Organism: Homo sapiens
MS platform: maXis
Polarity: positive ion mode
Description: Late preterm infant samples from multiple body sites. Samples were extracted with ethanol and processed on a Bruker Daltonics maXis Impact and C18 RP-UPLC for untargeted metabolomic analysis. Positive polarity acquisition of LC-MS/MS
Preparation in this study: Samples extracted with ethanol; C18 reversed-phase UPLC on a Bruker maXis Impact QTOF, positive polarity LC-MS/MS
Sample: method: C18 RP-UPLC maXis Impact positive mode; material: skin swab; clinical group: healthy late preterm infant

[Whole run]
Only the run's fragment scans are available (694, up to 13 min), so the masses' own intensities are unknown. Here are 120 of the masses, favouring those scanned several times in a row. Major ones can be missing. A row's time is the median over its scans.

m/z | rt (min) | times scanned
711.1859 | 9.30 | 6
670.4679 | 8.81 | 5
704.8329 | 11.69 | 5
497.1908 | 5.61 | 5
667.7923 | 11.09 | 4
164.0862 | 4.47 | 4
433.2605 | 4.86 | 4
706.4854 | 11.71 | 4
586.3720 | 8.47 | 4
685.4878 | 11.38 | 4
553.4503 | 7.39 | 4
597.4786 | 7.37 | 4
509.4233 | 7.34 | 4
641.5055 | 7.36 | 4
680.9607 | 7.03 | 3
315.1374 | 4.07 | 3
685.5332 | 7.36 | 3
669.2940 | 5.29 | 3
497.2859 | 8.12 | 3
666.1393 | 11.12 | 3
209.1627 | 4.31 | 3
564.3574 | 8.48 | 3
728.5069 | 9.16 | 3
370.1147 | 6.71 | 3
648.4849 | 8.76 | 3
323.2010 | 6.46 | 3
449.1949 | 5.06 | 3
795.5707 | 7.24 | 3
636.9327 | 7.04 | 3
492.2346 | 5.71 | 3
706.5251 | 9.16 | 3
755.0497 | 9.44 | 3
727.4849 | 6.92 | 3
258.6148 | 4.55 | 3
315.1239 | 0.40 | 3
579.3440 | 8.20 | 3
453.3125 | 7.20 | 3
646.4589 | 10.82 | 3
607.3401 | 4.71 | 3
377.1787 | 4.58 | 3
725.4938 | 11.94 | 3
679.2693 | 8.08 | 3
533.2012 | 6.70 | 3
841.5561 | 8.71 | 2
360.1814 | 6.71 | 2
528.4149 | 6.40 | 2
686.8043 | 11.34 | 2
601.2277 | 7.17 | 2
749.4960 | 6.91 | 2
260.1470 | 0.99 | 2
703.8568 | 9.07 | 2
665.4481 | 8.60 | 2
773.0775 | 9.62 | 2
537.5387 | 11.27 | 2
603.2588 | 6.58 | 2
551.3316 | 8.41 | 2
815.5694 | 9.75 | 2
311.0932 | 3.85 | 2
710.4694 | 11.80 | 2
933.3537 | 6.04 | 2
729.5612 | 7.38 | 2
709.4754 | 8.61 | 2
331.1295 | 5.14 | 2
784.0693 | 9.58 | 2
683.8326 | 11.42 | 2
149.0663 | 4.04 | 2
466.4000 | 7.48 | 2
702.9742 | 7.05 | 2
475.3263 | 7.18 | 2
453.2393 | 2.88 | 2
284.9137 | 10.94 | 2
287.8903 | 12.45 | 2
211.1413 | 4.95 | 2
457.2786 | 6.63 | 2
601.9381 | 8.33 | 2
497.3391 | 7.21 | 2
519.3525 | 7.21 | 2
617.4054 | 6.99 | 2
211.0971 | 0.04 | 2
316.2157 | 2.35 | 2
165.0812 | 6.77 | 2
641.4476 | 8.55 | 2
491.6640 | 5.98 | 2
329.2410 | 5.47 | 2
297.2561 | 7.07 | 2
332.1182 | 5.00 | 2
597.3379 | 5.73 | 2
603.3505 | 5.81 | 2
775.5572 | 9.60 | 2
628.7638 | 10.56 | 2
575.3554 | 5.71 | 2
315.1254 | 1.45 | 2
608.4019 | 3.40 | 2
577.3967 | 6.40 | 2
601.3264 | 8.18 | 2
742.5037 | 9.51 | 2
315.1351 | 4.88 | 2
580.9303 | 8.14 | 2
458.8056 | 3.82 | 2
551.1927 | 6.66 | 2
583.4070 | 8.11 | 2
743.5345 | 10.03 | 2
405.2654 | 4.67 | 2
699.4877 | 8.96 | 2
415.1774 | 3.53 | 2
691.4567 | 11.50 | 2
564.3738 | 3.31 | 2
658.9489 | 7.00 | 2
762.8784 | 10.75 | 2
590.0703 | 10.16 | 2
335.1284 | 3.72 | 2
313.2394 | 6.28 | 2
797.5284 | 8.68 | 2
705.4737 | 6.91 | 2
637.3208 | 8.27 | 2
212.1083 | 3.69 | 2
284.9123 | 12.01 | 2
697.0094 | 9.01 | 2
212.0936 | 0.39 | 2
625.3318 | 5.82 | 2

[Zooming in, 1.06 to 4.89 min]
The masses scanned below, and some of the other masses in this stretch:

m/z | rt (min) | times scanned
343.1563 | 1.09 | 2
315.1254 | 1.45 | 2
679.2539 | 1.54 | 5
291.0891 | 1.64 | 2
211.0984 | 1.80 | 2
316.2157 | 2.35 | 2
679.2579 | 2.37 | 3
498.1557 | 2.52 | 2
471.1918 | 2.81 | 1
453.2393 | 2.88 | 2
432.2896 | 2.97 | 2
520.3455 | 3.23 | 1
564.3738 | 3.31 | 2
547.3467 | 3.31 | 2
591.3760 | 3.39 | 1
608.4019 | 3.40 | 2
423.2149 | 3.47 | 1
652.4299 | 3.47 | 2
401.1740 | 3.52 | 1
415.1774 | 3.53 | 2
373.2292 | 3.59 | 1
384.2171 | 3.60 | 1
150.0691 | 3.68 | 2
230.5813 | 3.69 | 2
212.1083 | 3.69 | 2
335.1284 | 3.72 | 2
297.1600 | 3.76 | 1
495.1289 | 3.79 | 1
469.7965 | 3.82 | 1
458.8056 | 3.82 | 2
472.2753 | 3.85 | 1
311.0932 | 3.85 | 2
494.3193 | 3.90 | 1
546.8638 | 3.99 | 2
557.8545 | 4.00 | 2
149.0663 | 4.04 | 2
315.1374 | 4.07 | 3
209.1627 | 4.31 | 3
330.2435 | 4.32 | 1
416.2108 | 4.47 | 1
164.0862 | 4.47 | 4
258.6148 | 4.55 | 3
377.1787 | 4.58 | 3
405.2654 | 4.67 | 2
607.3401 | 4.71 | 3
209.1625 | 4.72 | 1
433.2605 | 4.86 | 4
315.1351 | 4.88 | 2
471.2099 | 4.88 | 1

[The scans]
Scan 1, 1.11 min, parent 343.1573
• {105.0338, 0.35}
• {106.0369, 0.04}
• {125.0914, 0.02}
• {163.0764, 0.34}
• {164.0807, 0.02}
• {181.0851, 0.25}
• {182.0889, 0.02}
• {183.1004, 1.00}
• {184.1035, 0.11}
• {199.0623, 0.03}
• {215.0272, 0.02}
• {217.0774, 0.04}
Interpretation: Tentatively Di(propylene glycol) dibenzoate, CC(COCC(C)OC(=O)c1ccccc1)OC(=O)c1ccccc1 (C20H22O5, [M+H]+). This scan alone may not settle the call.
Assigned peaks: 183.1004 = C10H15O3+ | 181.0851 = C10H13O3+ | 163.0764 = C10H11O2+ | 105.0338 = C7H5O+
Candidates for C20H22O5 [M+H]+, with the chance of each: Di(propylene glycol) dibenzoate, CC(COCC(C)OC(=O)c1ccccc1)OC(=O)c1ccccc1 0.53 | 3-(3-benzoyloxypropoxy)propyl benzoate, O=C(OCCCOCCCOC(=O)c1ccccc1)c1ccccc1 0.14 | 2-(2-benzoyloxypropoxy)propyl benzoate, CC(COC(=O)c1ccccc1)OCC(C)OC(=O)c1ccccc1 0.09 | 3-(2-benzoyloxypropoxy)propyl benzoate, CC(COCCCOC(=O)c1ccccc1)OC(=O)c1ccccc1 0.07 | something else 0.17

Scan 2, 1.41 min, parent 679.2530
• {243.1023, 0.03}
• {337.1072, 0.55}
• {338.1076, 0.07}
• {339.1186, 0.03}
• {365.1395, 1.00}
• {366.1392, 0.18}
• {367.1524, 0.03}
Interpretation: Formula candidates: C40H39O10+, score 0.14.

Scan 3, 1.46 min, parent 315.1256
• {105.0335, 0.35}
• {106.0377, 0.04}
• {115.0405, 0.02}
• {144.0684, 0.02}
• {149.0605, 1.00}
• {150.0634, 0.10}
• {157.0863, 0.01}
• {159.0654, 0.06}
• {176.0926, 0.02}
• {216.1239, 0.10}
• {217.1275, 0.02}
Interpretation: Likely Diethylene glycol dibenzoate, O=C(OCCOCCOC(=O)c1ccccc1)c1ccccc1 or a close isomer (C18H18O5, [M+H]+).
Assigned peaks: 159.0654 = C7H11O4+ | 149.0605 = C9H9O2+ | 105.0335 = C7H5O+
Candidates for C18H18O5 [M+H]+, with the chance of each: Diethylene glycol dibenzoate, O=C(OCCOCCOC(=O)c1ccccc1)c1ccccc1 0.48 | something else 0.52

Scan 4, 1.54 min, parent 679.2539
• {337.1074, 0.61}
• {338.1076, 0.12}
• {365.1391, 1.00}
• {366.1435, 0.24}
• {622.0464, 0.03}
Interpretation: Formula candidates: C40H39O10+, score 0.10.

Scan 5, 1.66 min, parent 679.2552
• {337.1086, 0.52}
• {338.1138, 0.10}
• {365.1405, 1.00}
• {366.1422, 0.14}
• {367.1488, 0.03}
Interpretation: Formula candidates: C40H39O10+, score 0.14.

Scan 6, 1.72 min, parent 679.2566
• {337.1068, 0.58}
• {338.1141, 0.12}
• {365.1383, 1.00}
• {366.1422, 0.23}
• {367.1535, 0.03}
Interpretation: Formula candidates: C33H43O15+, score 0.19.

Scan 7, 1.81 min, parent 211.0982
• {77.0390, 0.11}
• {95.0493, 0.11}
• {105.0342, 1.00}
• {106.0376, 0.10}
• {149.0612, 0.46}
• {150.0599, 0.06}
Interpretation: Likely 2-(2-Hydroxyethoxy)ethyl benzoate, O=C(OCCOCCO)c1ccccc1 (C11H14O4, [M+H]+). Class: Benzene and substituted derivatives.
Assigned peaks: 149.0612 = C9H9O2+ loss of C2H6O2 | 105.0342 = C7H5O+ benzoyl | 95.0493 = C6H7O+ | 77.0390 = C6H5+ phenyl
Candidates for C11H14O4 [M+H]+, with the chance of each: 2-(2-Hydroxyethoxy)ethyl benzoate, O=C(OCCOCCO)c1ccccc1 0.75 | something else 0.25

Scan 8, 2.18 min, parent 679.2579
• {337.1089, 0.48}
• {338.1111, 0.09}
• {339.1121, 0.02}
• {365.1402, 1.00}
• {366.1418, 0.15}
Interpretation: Formula candidates: C33H43O15+, score 0.28; C40H39O10+, score 0.16.

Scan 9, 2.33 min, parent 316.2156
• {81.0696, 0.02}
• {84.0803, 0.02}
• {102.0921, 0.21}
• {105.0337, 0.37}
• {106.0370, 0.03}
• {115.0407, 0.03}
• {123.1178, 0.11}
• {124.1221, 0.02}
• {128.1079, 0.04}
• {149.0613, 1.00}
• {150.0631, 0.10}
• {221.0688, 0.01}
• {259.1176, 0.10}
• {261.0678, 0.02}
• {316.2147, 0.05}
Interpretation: Ion C16H30NO5+, likely [M+H]+ of C16H29NO5; structure open. This scan alone may not settle the call.
Assigned peaks: 316.2147 = C16H30NO5+ (precursor) | 149.0613 = C9H9O2+ | 123.1178 = C9H15+ | 105.0337 = C7H5O+ | 102.0921 = C5H12NO+
Candidates for C16H29NO5 [M+H]+, with the chance of each: COC(=O)CCC(=O)OCCN1C(C)(C)CC(O)CC1(C)C 0.09 | CC1(C)CC(OC(=O)CCCC(=O)O)CC(C)(C)N1CCO (in silico) 0.03 | something else 0.88

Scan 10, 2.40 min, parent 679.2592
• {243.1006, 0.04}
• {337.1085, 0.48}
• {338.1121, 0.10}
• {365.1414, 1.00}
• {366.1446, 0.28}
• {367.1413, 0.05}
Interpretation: Formula candidates: C33H43O15+, score 0.40.

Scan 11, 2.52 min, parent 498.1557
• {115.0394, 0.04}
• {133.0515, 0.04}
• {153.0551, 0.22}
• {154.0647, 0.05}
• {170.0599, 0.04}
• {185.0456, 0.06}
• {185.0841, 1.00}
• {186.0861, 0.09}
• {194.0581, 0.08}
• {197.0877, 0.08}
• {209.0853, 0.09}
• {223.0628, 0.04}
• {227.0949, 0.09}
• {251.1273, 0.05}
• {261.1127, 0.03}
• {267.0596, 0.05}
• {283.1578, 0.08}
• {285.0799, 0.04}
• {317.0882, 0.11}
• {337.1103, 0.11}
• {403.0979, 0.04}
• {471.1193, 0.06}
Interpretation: Tentative composition C19H29N3NaO9S+. Another ion of the same compound would help confirm this.
Assigned peaks: 227.0949 = C8H19O5S+ | 209.0853 = C8H17O4S+ | 185.0456 = C8H9O5+ | 153.0551 = C8H9O3+ | 133.0515 = C5H9O4+

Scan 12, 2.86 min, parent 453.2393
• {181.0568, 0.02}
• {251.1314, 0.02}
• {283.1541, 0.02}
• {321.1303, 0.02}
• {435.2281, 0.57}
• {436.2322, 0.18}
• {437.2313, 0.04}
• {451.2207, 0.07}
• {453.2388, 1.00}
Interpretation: Losses from the precursor: H2O to 435.2281. Formula candidates: C26H33N2O5+, score 0.77. If right, neutral C26H32N2O5, [M+H]+.

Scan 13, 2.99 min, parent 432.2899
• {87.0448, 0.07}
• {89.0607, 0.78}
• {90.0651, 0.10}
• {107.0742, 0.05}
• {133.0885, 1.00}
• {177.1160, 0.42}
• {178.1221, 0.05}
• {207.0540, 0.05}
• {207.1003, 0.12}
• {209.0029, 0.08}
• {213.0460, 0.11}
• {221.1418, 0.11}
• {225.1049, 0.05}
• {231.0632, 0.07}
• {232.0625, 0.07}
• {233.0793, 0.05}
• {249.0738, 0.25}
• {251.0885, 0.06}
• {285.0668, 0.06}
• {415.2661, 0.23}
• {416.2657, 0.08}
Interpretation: Tentative composition C24H38N3O4+. This scan alone may not settle the call.
Assigned peaks: 233.0793 = C13H13O4+ | 232.0625 = C12H10NO4+ | 231.0632 = C13H11O4+ | 225.1049 = C14H13N2O+ | 207.0540 = C13H7N2O+ | 87.0448 = C4H7O2+

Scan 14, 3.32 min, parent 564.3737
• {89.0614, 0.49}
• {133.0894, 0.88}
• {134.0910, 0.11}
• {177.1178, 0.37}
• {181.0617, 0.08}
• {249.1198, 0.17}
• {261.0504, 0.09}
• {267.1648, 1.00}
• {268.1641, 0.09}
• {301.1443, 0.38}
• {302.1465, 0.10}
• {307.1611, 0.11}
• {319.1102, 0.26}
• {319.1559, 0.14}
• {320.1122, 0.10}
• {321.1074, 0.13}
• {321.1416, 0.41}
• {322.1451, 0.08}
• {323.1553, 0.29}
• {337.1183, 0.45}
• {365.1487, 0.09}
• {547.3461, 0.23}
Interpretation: Losses from the precursor: NH3 to 547.3461. Fragments with one fitting formula: 89.0614 C4H9O2+. Commonly read as 89.0614 (polyethylene glycol unit), though other structures fit.

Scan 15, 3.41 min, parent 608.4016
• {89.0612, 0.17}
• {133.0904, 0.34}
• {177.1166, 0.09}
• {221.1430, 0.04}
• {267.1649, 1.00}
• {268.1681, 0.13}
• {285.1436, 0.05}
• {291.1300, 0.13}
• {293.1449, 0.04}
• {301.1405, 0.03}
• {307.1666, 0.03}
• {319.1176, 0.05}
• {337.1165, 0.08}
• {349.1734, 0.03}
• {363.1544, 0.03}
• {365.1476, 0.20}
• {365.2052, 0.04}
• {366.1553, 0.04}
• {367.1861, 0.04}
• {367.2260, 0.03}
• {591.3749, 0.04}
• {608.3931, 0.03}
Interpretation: Fragments with one fitting formula: 89.0612 C4H9O2+. Commonly read as 89.0612 (polyethylene glycol unit), though other structures fit.

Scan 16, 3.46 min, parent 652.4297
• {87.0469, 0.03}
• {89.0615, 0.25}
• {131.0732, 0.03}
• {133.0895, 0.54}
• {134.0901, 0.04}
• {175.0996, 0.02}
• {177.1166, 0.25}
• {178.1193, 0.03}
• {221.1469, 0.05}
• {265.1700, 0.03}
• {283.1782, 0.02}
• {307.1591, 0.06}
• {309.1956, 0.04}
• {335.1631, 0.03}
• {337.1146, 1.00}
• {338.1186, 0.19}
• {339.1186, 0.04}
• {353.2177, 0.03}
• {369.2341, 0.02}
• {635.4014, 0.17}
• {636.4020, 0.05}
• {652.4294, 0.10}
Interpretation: Losses from the precursor: NH3 to 635.4014. Fragments with one fitting formula: 89.0615 C4H9O2+. Commonly read as 89.0615 (polyethylene glycol unit), though other structures fit.

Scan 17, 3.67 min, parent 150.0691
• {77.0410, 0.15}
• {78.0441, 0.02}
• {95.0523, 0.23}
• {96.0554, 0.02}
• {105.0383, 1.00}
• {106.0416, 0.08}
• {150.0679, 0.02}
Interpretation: Formula candidates: C4H12N3OS+, score 0.25.

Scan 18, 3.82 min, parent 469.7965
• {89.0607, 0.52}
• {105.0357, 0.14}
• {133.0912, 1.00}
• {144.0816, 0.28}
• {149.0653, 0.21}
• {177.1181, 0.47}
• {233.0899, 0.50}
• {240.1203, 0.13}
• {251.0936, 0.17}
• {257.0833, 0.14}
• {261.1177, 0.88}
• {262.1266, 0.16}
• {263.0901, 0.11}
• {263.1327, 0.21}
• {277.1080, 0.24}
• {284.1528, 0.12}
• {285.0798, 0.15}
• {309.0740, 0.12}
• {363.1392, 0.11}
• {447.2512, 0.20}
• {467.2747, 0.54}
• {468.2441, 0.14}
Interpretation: Fragments with one fitting formula: 89.0607 C4H9O2+. Commonly read as 89.0607 (polyethylene glycol unit), though other structures fit.

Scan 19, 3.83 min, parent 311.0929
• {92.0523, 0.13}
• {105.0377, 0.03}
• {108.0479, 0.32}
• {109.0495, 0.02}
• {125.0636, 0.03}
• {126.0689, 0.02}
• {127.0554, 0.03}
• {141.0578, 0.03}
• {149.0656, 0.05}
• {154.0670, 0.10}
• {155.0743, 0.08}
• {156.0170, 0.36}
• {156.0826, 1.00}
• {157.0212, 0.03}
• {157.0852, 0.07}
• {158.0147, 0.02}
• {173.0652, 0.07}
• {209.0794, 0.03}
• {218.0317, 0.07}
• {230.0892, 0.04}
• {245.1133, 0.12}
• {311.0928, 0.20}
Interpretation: No confident match or formula.

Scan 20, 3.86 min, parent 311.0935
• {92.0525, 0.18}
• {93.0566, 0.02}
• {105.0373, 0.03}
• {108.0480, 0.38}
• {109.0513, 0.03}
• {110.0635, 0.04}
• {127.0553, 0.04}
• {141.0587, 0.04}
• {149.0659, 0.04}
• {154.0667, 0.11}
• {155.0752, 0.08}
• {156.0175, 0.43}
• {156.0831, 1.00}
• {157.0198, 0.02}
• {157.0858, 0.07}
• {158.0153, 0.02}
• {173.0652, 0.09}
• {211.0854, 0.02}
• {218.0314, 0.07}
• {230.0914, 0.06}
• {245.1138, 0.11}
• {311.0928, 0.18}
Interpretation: Not annotated.

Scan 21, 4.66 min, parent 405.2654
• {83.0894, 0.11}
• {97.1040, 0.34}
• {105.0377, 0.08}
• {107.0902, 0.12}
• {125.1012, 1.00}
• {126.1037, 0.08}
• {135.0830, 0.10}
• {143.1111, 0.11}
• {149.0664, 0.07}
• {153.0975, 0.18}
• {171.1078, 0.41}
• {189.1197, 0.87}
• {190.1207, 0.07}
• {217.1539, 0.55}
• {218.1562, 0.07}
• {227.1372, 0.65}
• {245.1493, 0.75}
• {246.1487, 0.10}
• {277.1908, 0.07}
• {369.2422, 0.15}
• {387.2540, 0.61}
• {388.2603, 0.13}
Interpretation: The ion is C24H37O5+. This scan alone may not settle the call. Some main peaks are unassigned, so the spectrum may be mixed.

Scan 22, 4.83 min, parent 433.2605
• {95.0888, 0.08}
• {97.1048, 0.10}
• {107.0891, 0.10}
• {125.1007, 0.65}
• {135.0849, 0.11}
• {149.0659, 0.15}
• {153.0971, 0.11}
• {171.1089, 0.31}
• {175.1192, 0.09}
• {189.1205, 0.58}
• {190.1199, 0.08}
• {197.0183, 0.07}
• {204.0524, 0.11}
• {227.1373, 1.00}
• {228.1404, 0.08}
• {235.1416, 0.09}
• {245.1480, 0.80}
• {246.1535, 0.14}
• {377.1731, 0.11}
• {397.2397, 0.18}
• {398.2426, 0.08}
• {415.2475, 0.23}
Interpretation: Losses from the precursor: H2O to 415.2475, 2 H2O to 397.2397.

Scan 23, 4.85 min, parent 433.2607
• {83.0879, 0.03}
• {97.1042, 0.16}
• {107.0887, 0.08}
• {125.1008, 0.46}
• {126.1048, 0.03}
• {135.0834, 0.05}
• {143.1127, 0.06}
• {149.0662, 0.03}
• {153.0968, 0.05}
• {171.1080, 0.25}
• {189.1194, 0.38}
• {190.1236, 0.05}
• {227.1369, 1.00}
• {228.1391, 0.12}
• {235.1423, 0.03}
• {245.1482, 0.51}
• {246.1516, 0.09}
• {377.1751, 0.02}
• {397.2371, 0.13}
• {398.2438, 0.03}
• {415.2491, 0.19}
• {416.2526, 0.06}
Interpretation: Losses from the precursor: H2O to 415.2491, 2 H2O to 397.2371.

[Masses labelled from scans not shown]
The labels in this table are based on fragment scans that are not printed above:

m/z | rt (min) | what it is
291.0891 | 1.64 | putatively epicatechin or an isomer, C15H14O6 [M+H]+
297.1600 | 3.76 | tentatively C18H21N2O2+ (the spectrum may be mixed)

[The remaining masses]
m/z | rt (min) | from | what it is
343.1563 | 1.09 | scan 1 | tentatively Di(propylene glycol) dibenzoate, C20H22O5 [M+H]+, usually a lab contaminant
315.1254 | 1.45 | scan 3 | likely Diethylene glycol dibenzoate or an isomer, C18H18O5 [M+H]+, usually a lab contaminant
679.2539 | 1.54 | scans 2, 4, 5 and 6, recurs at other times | unknown (perhaps background, or a peak's tail)
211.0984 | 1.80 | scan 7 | likely 2-(2-Hydroxyethoxy)ethyl benzoate, C11H14O4 [M+H]+, usually a lab contaminant
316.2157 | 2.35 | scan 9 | probably C16H29NO5 [M+H]+
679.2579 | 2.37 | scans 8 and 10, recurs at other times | unknown (perhaps background, or a peak's tail)
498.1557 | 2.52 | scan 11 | tentatively C19H29N3NaO9S+
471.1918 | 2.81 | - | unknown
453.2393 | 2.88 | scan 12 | unknown
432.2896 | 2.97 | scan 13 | tentatively C24H38N3O4+
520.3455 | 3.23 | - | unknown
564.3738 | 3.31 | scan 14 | unknown
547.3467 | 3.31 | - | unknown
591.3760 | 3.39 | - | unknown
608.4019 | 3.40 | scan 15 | unknown
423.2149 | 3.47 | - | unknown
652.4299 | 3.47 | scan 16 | unknown
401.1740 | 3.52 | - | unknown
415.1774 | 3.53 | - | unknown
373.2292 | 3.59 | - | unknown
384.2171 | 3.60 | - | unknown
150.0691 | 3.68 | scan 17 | unknown
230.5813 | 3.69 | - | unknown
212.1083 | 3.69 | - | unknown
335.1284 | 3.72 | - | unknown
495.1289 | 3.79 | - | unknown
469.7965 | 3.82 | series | likely a PEG-type polymer or detergent, in a series 44.026 Da apart in neutral mass
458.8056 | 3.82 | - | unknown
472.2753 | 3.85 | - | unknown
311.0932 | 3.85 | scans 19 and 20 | unknown
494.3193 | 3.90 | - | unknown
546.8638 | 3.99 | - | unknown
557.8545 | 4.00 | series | likely a PEG-type polymer or detergent, in a series 44.026 Da apart in neutral mass
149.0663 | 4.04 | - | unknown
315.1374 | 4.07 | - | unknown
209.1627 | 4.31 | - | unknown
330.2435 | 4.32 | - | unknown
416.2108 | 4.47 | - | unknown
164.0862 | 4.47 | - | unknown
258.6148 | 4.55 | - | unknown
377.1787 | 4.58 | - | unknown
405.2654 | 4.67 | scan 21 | probably C24H37O5+ (the spectrum may be mixed)
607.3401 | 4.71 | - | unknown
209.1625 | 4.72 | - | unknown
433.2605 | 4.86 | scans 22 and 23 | unknown
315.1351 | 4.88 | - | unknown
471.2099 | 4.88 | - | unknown